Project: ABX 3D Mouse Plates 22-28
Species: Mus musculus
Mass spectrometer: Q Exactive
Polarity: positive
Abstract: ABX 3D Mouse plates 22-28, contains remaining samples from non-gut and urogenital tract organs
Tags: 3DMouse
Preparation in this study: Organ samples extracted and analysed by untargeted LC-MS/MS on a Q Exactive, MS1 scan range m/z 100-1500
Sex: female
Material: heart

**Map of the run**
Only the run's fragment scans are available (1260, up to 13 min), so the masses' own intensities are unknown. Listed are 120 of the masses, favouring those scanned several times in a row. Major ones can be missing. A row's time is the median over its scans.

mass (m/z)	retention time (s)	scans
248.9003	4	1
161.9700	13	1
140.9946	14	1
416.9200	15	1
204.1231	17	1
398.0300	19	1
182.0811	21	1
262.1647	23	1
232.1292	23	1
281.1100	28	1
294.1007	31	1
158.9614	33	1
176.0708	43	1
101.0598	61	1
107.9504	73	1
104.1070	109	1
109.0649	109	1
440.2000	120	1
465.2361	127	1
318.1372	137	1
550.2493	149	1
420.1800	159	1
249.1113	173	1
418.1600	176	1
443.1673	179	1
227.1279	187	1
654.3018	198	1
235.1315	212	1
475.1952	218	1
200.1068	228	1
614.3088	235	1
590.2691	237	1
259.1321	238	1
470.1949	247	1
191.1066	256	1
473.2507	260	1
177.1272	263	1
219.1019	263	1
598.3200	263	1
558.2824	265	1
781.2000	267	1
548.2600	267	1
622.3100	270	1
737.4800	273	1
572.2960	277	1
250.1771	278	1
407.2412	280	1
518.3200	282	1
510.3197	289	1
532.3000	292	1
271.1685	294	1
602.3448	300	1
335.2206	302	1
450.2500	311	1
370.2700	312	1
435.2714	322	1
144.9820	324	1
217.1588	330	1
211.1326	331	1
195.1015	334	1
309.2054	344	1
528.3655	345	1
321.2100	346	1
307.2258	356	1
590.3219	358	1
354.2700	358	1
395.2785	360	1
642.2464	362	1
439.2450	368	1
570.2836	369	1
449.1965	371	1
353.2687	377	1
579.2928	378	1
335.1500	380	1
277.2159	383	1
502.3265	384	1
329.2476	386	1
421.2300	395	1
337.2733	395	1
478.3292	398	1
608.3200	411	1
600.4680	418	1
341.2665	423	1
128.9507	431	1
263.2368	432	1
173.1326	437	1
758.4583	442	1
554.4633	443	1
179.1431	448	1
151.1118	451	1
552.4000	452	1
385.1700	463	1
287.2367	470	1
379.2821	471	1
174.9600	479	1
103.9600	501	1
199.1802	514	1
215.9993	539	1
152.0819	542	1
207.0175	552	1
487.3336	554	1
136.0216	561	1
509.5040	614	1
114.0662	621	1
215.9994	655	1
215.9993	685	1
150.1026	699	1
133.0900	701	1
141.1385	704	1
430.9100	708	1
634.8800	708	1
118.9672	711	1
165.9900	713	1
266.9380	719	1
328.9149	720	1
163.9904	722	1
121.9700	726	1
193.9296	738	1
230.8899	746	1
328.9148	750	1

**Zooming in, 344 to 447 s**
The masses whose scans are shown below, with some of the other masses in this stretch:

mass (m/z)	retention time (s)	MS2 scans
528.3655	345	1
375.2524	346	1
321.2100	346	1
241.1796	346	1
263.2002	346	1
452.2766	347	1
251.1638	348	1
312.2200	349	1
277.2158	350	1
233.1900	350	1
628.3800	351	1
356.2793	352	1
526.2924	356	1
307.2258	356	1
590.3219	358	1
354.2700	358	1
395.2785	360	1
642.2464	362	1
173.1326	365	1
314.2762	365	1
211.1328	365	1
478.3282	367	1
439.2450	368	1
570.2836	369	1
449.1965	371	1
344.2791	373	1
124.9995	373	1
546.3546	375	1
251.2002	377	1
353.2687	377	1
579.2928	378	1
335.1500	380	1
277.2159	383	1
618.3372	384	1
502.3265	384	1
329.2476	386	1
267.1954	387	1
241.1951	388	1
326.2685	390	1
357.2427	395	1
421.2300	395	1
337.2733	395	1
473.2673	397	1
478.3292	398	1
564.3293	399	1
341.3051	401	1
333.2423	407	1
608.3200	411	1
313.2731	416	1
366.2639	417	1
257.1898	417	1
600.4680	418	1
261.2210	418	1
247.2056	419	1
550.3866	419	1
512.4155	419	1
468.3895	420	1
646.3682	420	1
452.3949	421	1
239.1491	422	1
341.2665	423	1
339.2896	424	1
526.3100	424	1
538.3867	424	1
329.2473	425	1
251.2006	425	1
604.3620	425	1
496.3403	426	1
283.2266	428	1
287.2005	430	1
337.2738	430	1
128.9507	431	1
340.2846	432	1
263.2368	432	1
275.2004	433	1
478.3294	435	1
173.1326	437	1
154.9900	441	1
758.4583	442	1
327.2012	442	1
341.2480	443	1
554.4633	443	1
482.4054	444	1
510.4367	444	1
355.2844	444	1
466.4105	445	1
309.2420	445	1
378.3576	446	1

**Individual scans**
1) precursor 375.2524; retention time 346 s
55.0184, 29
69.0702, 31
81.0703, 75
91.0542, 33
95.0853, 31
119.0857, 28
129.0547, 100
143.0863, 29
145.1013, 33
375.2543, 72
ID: Ion formula C23H35O4+; adduct and structure open. Estimated probability 1.00.
Peak formulas, by exact mass: m/z 375.2543 C23H35O4+ (precursor); m/z 145.1013 C11H13+; m/z 143.0863 C11H11+; m/z 129.0547 C6H9O3+; m/z 119.0857 C9H11+; m/z 95.0853 C7H11+; m/z 91.0542 C7H7+; m/z 81.0703 C6H9+; m/z 69.0702 C5H9+; m/z 55.0184 C3H3O+

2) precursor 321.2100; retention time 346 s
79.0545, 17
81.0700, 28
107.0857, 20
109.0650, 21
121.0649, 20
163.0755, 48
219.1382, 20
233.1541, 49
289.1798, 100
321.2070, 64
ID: Fragments with one fitting formula: 121.0649 C8H9O+, 109.0650 C7H9O+, 107.0857 C8H11+, 81.0700 C6H9+, 79.0545 C6H7+.

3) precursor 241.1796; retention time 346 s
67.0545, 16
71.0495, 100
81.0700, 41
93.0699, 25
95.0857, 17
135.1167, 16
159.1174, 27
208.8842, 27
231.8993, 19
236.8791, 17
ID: C14H25O3+; most likely C14H24O3 as [M+H]+. No structure assigned. Estimated probability 0.83.
Peak formulas, by exact mass: m/z 159.1174 C12H15+; m/z 135.1167 C10H15+; m/z 95.0857 C7H11+; m/z 93.0699 C7H9+; m/z 81.0700 C6H9+; m/z 71.0495 C4H7O+; m/z 67.0545 C5H7+
Candidates for C14H24O3 [M+H]+, with the chance of each: methyl 12-methoxydodeca-9,11-dienoate, COC=CC=CCCCCCCCC(=O)OC: 0.20; something else: 0.80

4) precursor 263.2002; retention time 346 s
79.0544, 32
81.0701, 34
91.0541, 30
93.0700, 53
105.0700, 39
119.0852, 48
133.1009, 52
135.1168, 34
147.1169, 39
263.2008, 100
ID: Ion formula C17H27O2+; adduct and structure open. Estimated probability 1.00.
Peak formulas, by exact mass: m/z 263.2008 C17H27O2+ (precursor); m/z 147.1169 C11H15+; m/z 135.1168 C10H15+; m/z 133.1009 C10H13+; m/z 119.0852 C9H11+; m/z 105.0700 C8H9+; m/z 93.0700 C7H9+; m/z 91.0541 C7H7+; m/z 81.0701 C6H9+; m/z 79.0544 C6H7+

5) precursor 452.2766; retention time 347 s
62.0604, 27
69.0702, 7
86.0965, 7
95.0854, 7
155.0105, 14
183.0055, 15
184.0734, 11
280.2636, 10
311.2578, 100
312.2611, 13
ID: Ion formula C21H43NO7P+; adduct and structure open. Estimated probability 1.00. Class: Glycerophospholipids.
Peak formulas, by exact mass: m/z 311.2578 C19H35O3+; m/z 280.2636 C18H34NO+; m/z 184.0734 C5H15NO4P+; m/z 183.0055 C4H8O6P+; m/z 155.0105 C3H8O5P+; m/z 95.0854 C7H11+; m/z 86.0965 C5H12N+; m/z 69.0702 C5H9+; m/z 62.0604 C2H8NO+

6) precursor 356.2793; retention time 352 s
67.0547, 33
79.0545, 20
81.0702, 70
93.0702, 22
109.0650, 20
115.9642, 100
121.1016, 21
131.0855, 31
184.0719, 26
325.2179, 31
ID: Ion formula probably C20H38NO4+. Estimated probability 0.77.
Peak formulas, by exact mass: m/z 131.0855 C10H11+; m/z 121.1016 C9H13+; m/z 109.0650 C7H9O+; m/z 93.0702 C7H9+; m/z 81.0702 C6H9+; m/z 79.0545 C6H7+; m/z 67.0547 C5H7+

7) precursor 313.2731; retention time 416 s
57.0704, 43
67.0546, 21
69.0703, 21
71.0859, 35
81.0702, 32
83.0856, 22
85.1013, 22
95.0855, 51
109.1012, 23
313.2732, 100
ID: Ion formula C19H37O3+; adduct and structure open. May be an in-source fragment. Estimated probability 1.00.
Peak formulas, by exact mass: m/z 313.2732 C19H37O3+ (precursor); m/z 109.1012 C8H13+; m/z 95.0855 C7H11+; m/z 85.1013 C6H13+; m/z 83.0856 C6H11+; m/z 81.0702 C6H9+; m/z 71.0859 C5H11+; m/z 69.0703 C5H9+; m/z 67.0546 C5H7+; m/z 57.0704 C4H9+

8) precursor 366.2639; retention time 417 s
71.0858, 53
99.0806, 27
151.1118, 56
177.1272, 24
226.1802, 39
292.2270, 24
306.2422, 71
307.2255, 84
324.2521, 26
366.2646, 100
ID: Ion formula C21H36NO4+; adduct and structure open. Estimated probability 0.99.
Peak formulas, by exact mass: m/z 366.2646 C21H36NO4+ (precursor); m/z 324.2521 C19H34NO3+; m/z 307.2255 C19H31O3+; m/z 306.2422 C19H32NO2+; m/z 292.2270 C18H30NO2+; m/z 226.1802 C13H24NO2+; m/z 177.1272 C12H17O+; m/z 151.1118 C10H15O+; m/z 99.0806 C6H11O+; m/z 71.0858 C5H11+

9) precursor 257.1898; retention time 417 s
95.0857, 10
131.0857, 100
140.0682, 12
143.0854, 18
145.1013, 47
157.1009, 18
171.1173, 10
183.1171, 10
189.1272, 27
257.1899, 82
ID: Ion formula C18H25O+; adduct and structure open. Estimated probability 0.99.
Peak formulas, by exact mass: m/z 257.1899 C18H25O+ (precursor); m/z 189.1272 C13H17O+; m/z 183.1171 C14H15+; m/z 171.1173 C13H15+; m/z 157.1009 C12H13+; m/z 145.1013 C11H13+; m/z 143.0854 C11H11+; m/z 131.0857 C10H11+; m/z 95.0857 C7H11+

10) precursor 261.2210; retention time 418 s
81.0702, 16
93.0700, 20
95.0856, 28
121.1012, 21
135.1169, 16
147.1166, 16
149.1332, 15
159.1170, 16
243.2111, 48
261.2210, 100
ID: Ion formula C18H29O+; adduct and structure open. Estimated probability 1.00. Class: Fatty Acyls.
Peak formulas, by exact mass: m/z 261.2210 C18H29O+ (precursor); m/z 243.2111 C18H27+; m/z 159.1170 C12H15+; m/z 149.1332 C11H17+; m/z 147.1166 C11H15+; m/z 135.1169 C10H15+; m/z 121.1012 C9H13+; m/z 95.0856 C7H11+; m/z 93.0700 C7H9+; m/z 81.0702 C6H9+

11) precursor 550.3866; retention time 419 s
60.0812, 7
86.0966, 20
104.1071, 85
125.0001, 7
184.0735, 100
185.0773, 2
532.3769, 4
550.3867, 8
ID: Fragments are those of a lysophosphatidylcholine. Mass fits LPC 20:1, C28H56NO7P, as [M+H]+. Double-bond position and branching are not determined.
Peak formulas, by exact mass: m/z 550.3867 C28H57NO7P+ (precursor); m/z 184.0735 C5H15NO4P+; m/z 125.0001 C2H6O4P+; m/z 104.1071 C5H14NO+; m/z 86.0966 C5H12N+; m/z 60.0812 C3H10N+

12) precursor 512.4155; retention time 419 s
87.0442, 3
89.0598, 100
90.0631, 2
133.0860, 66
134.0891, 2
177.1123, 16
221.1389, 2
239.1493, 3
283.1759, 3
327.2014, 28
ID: C26H58NO8+; most likely C26H54O8 as [M+NH4]+. No structure assigned. Estimated probability 0.96. Class: Organooxygen compounds.
Peak formulas, by exact mass: m/z 327.2014 C14H31O8+; m/z 177.1123 C8H17O4+; m/z 133.0860 C6H13O3+; m/z 89.0598 C4H9O2+

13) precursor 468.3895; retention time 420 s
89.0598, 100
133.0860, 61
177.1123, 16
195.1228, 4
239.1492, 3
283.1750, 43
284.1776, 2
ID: C24H54NO7+; most likely C24H50O7 as [M+NH4]+. No structure assigned. Estimated probability 0.90.
Peak formulas, by exact mass: m/z 283.1750 C12H27O7+; m/z 195.1228 C8H19O5+
Candidates for C24H50O7 [M+NH4]+, with the chance of each: Hexaethylene glycol monododecyl ether, CCCCCCCCCCCCOCCOCCOCCOCCOCCOCCO: 0.15; CCCCCCCCCCC(C)OCCOCCOCCOCCOCCOCCO (in silico): 0.05; CCCCCCCC(CCCC)OCCOCCOCCOCCOCCOCCO: 0.04; something else: 0.76

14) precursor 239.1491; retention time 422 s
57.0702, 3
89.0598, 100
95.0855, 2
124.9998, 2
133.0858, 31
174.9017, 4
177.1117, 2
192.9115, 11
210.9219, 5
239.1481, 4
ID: Ion formula C10H23O6+; adduct and structure open. May be an in-source fragment. Estimated probability 1.00.
Peak formulas, by exact mass: m/z 239.1481 C10H23O6+ (precursor); m/z 133.0858 C6H13O3+; m/z 89.0598 C4H9O2+

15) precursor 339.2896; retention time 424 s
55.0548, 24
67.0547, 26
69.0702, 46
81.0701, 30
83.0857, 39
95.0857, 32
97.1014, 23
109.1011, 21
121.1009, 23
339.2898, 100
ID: Ion formula C21H39O3+; adduct and structure open. Estimated probability 1.00.
Peak formulas, by exact mass: m/z 339.2898 C21H39O3+ (precursor); m/z 121.1009 C9H13+; m/z 109.1011 C8H13+; m/z 97.1014 C7H13+; m/z 95.0857 C7H11+; m/z 83.0857 C6H11+; m/z 81.0701 C6H9+; m/z 69.0702 C5H9+; m/z 67.0547 C5H7+; m/z 55.0548 C4H7+

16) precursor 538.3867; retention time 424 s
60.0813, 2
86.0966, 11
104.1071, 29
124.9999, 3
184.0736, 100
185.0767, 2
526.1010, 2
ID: LPC 19:0, C27H56NO7P, [M+H]+; lysophosphatidylcholine by its class-specific fragments. The spectrum gives chain length, not branching or attachment site.
Peak formulas, by exact mass: m/z 184.0736 C5H15NO4P+; m/z 104.1071 C5H14NO+; m/z 86.0966 C5H12N+

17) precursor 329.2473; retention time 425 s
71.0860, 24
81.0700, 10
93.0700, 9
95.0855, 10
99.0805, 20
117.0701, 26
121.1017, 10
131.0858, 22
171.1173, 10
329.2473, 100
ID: Ion formula C22H33O2+; adduct and structure open. Estimated probability 1.00.
Peak formulas, by exact mass: m/z 329.2473 C22H33O2+ (precursor); m/z 171.1173 C13H15+; m/z 131.0858 C10H11+; m/z 121.1017 C9H13+; m/z 117.0701 C9H9+; m/z 99.0805 C6H11O+; m/z 95.0855 C7H11+; m/z 93.0700 C7H9+; m/z 81.0700 C6H9+; m/z 71.0860 C5H11+

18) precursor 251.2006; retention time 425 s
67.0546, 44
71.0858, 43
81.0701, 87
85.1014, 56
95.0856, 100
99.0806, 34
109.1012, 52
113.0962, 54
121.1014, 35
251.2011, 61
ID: Ion formula C16H27O2+; adduct and structure open. Estimated probability 1.00.
Peak formulas, by exact mass: m/z 251.2011 C16H27O2+ (precursor); m/z 121.1014 C9H13+; m/z 113.0962 C7H13O+; m/z 109.1012 C8H13+; m/z 99.0806 C6H11O+; m/z 95.0856 C7H11+; m/z 85.1014 C6H13+; m/z 81.0701 C6H9+; m/z 71.0858 C5H11+; m/z 67.0546 C5H7+

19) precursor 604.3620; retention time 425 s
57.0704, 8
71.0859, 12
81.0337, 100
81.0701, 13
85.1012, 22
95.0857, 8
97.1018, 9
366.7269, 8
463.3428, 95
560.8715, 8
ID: Ion formula C30H55NO9P+; adduct and structure open. Estimated probability 0.94.
Peak formulas, by exact mass: m/z 463.3428 C28H47O5+; m/z 97.1018 C7H13+; m/z 95.0857 C7H11+; m/z 85.1012 C6H13+; m/z 81.0701 C6H9+; m/z 81.0337 C5H5O+; m/z 71.0859 C5H11+; m/z 57.0704 C4H9+

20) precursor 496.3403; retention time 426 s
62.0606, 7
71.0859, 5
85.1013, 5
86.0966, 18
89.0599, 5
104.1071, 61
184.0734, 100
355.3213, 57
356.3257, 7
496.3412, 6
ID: Ion formula C24H51NO7P+; adduct and structure open. Estimated probability 1.00.
Peak formulas, by exact mass: m/z 496.3412 C24H51NO7P+ (precursor); m/z 355.3213 C22H43O3+; m/z 184.0734 C5H15NO4P+; m/z 104.1071 C5H14NO+; m/z 86.0966 C5H12N+; m/z 85.1013 C6H13+; m/z 71.0859 C5H11+; m/z 62.0606 C2H8NO+

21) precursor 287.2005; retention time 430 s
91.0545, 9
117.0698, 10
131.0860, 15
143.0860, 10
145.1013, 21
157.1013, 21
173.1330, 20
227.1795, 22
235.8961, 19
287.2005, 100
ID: Ion formula C19H27O2+; adduct and structure open. Estimated probability 1.00.
Peak formulas, by exact mass: m/z 287.2005 C19H27O2+ (precursor); m/z 227.1795 C17H23+; m/z 173.1330 C13H17+; m/z 157.1013 C12H13+; m/z 145.1013 C11H13+; m/z 143.0860 C11H11+; m/z 131.0860 C10H11+; m/z 117.0698 C9H9+; m/z 91.0545 C7H7+

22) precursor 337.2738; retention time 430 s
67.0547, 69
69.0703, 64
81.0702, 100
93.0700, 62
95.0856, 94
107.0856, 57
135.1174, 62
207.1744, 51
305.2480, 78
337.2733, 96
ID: Ion formula C21H37O3+; adduct and structure open. Estimated probability 1.00.
Peak formulas, by exact mass: m/z 337.2733 C21H37O3+ (precursor); m/z 305.2480 C20H33O2+; m/z 207.1744 C14H23O+; m/z 135.1174 C10H15+; m/z 107.0856 C8H11+; m/z 95.0856 C7H11+; m/z 93.0700 C7H9+; m/z 81.0702 C6H9+; m/z 69.0703 C5H9+; m/z 67.0547 C5H7+

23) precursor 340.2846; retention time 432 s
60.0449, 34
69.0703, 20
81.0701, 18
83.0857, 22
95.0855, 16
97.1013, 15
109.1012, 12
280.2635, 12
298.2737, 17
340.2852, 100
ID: Ion formula C20H38NO3+; adduct and structure open. Estimated probability 1.00.
Peak formulas, by exact mass: m/z 340.2852 C20H38NO3+ (precursor); m/z 298.2737 C18H36NO2+; m/z 280.2635 C18H34NO+; m/z 109.1012 C8H13+; m/z 97.1013 C7H13+; m/z 95.0855 C7H11+; m/z 83.0857 C6H11+; m/z 81.0701 C6H9+; m/z 69.0703 C5H9+; m/z 60.0449 C2H6NO+

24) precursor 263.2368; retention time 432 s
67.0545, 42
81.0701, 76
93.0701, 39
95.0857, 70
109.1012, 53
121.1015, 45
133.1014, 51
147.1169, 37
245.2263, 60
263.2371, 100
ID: Ion formula C18H31O+; adduct and structure open. Estimated probability 1.00.
Peak formulas, by exact mass: m/z 263.2371 C18H31O+ (precursor); m/z 245.2263 C18H29+; m/z 147.1169 C11H15+; m/z 133.1014 C10H13+; m/z 121.1015 C9H13+; m/z 109.1012 C8H13+; m/z 95.0857 C7H11+; m/z 93.0701 C7H9+; m/z 81.0701 C6H9+; m/z 67.0545 C5H7+

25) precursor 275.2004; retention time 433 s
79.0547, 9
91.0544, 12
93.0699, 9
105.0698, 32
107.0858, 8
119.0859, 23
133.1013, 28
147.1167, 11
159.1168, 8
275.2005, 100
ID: Ion formula C18H27O2+; adduct and structure open. Estimated probability 1.00.
Peak formulas, by exact mass: m/z 275.2005 C18H27O2+ (precursor); m/z 159.1168 C12H15+; m/z 147.1167 C11H15+; m/z 133.1013 C10H13+; m/z 119.0859 C9H11+; m/z 107.0858 C8H11+; m/z 105.0698 C8H9+; m/z 93.0699 C7H9+; m/z 91.0544 C7H7+; m/z 79.0547 C6H7+

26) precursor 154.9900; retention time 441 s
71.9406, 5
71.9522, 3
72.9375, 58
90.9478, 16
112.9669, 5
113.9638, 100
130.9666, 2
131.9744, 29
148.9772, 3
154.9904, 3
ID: Likely inorganic or metal-containing ion. Estimated probability 0.80.

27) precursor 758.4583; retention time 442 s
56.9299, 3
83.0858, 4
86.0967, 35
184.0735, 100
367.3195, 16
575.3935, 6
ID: [M+NH4]+ of C35H61N6O9P; probably CCCCCCCCCCCCCC=CC(O)C(COP(=O)([O-])OCC[N+](C)(C)C)NC(=O)CCCCCNc1ccc([N+](=O)[O-])c2nonc12 or a near isomer. Estimated probability 0.82.
Peak formulas, by exact mass: m/z 184.0735 C5H15NO4P+; m/z 86.0967 C5H12N+; m/z 83.0858 C6H11+

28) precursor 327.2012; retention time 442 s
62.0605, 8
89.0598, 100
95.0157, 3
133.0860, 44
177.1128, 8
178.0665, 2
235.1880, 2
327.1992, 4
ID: Tentatively heptaethylene glycol, OCCOCCOCCOCCOCCOCCOCCO (C14H30O8, [M+H]+). Estimated probability 0.60. Class: Organooxygen compounds.
Peak formulas, by exact mass: m/z 327.1992 C14H31O8+ (precursor); m/z 177.1128 C8H17O4+; m/z 133.0860 C6H13O3+; m/z 89.0598 C4H9O2+
Candidates for C14H30O8 [M+H]+, with the chance of each: heptaethylene glycol, OCCOCCOCCOCCOCCOCCOCCO: 0.60; something else: 0.40

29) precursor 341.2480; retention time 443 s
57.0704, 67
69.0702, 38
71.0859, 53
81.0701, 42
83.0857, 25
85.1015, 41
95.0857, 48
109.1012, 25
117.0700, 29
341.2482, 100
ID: Ion formula probably C23H33O2+. Estimated probability 0.57.
Peak formulas, by exact mass: m/z 341.2482 C23H33O2+ (precursor); m/z 117.0700 C9H9+; m/z 109.1012 C8H13+; m/z 95.0857 C7H11+; m/z 85.1015 C6H13+; m/z 83.0857 C6H11+; m/z 81.0701 C6H9+; m/z 71.0859 C5H11+; m/z 69.0702 C5H9+; m/z 57.0704 C4H9+

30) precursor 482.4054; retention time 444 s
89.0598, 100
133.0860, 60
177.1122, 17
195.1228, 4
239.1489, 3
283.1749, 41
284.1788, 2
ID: C25H56NO7+; most likely C25H52O7 as [M+NH4]+. No structure assigned. Estimated probability 0.89.
Peak formulas, by exact mass: m/z 283.1749 C12H27O7+
Candidates for C25H52O7 [M+NH4]+, with the chance of each: CCCCCCCCCCCCCOCCOCCOCCOCCOCCOCCO: 0.27; CCCCCCCCCCCC(C)OCCOCCOCCOCCOCCOCCO (in silico): 0.08; something else: 0.65

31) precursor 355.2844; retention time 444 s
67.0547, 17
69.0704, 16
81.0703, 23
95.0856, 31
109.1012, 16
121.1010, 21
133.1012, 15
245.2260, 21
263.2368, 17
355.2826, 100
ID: C21H39O4+; most likely C21H38O4 as [M+H]+. No structure assigned. Estimated probability 0.95.
Peak formulas, by exact mass: m/z 355.2826 C21H39O4+ (precursor); m/z 263.2368 C18H31O+; m/z 245.2260 C18H29+; m/z 133.1012 C10H13+; m/z 121.1010 C9H13+; m/z 109.1012 C8H13+; m/z 95.0856 C7H11+; m/z 81.0703 C6H9+; m/z 69.0704 C5H9+; m/z 67.0547 C5H7+

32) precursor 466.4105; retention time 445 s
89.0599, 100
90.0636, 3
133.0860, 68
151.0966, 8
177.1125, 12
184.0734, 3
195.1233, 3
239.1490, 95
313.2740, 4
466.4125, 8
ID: C25H56NO6+; most likely C25H52O6 as [M+NH4]+. No structure assigned. Estimated probability 0.89.
Peak formulas, by exact mass: m/z 466.4125 C25H56NO6+ (precursor); m/z 239.1490 C10H23O6+; m/z 151.0966 C6H15O4+
Candidates for C25H52O6 [M+NH4]+, with the chance of each: CCCCCCCCCCCCCCCOCCOCCOCCOCCOCCO: 0.29; CCCCCCCCCCCCCC(C)OCCOCCOCCOCCOCCO (in silico): 0.06; something else: 0.65

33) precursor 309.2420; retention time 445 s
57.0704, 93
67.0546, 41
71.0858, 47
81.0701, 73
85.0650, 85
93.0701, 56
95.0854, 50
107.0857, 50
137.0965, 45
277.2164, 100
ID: A weak lead: FA 18:3;O methyl ester, C19H32O3, [M+H]+. Estimated probability 0.59.
Peak formulas, by exact mass: m/z 277.2164 C18H29O2+; m/z 137.0965 C9H13O+; m/z 107.0857 C8H11+; m/z 95.0854 C7H11+; m/z 93.0701 C7H9+; m/z 85.0650 C5H9O+; m/z 81.0701 C6H9+; m/z 71.0858 C5H11+; m/z 67.0546 C5H7+; m/z 57.0704 C4H9+

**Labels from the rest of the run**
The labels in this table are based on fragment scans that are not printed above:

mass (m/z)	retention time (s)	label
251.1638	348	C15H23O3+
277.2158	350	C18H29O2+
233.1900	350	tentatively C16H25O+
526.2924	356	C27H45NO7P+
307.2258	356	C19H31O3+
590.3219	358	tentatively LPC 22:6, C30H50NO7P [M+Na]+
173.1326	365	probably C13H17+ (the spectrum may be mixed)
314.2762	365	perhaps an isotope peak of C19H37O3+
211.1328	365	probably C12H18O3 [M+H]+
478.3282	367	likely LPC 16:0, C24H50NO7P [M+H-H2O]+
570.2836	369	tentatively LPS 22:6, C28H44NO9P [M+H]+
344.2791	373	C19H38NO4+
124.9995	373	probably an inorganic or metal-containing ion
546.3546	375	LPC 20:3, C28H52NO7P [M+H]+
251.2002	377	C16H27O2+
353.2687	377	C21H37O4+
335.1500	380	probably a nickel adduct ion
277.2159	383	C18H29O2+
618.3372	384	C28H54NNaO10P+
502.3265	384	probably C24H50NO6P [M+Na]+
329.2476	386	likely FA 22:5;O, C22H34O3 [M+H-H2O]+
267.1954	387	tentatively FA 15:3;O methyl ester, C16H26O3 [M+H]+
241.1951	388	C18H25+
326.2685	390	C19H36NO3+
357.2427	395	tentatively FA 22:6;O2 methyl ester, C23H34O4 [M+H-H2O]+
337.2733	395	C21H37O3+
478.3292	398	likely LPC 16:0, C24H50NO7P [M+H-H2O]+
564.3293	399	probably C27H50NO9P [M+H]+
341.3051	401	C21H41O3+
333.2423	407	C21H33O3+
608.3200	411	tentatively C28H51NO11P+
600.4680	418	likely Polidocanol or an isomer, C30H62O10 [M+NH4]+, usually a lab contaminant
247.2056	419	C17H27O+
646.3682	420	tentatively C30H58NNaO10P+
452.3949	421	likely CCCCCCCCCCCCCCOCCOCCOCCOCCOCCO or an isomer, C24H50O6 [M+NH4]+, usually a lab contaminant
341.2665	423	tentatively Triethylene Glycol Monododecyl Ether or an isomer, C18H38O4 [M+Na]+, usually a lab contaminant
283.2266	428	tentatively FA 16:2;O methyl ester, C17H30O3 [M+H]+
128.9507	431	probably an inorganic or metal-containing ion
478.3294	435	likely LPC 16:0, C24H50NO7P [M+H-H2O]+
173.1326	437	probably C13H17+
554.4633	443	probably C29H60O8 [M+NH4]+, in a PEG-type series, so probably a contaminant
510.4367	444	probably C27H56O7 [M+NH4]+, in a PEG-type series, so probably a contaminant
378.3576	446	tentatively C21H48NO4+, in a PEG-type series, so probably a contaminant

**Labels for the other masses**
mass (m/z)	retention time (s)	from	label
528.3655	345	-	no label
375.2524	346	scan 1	C23H35O4+
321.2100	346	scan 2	no label
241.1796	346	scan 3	probably C14H24O3 [M+H]+
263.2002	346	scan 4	C17H27O2+
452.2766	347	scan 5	C21H43NO7P+
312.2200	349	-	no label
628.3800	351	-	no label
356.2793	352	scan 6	tentatively C20H38NO4+
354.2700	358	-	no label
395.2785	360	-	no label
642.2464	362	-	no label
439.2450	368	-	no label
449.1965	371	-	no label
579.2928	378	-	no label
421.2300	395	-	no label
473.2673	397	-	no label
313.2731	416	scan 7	C19H37O3+
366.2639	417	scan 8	C21H36NO4+
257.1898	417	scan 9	C18H25O+
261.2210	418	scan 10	C18H29O+
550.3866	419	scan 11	LPC 20:1, C28H56NO7P [M+H]+
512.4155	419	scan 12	probably C26H54O8 [M+NH4]+, in a PEG-type series, so probably a contaminant
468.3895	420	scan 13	probably C24H50O7 [M+NH4]+, in a PEG-type series, so probably a contaminant
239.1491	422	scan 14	C10H23O6+
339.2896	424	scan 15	C21H39O3+
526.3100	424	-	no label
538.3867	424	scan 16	LPC 19:0, C27H56NO7P [M+H]+
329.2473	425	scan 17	C22H33O2+
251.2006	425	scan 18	C16H27O2+
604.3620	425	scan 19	C30H55NO9P+
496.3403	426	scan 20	C24H51NO7P+
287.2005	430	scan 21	C19H27O2+
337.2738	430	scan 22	C21H37O3+
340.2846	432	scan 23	C20H38NO3+
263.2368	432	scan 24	C18H31O+
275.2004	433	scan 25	C18H27O2+
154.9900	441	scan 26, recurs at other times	probably an inorganic or metal-containing ion (perhaps background, or a peak's tail)
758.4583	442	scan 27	likely CCCCCCCCCCCCCC=CC(O)C(COP(=O)([O-])OCC[N+](C)(C)C)NC(=O)CCCCCNc1ccc([N+](=O)[O-])c2nonc12 or an isomer, C35H61N6O9P [M+NH4]+
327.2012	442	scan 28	tentatively heptaethylene glycol, C14H30O8 [M+H]+, usually a lab contaminant
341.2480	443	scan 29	tentatively C23H33O2+
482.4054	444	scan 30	probably C25H52O7 [M+NH4]+, in a PEG-type series, so probably a contaminant
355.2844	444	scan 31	probably C21H38O4 [M+H]+
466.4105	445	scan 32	probably C25H52O6 [M+NH4]+, in a PEG-type series, so probably a contaminant
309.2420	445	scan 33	tentatively FA 18:3;O methyl ester, C19H32O3 [M+H]+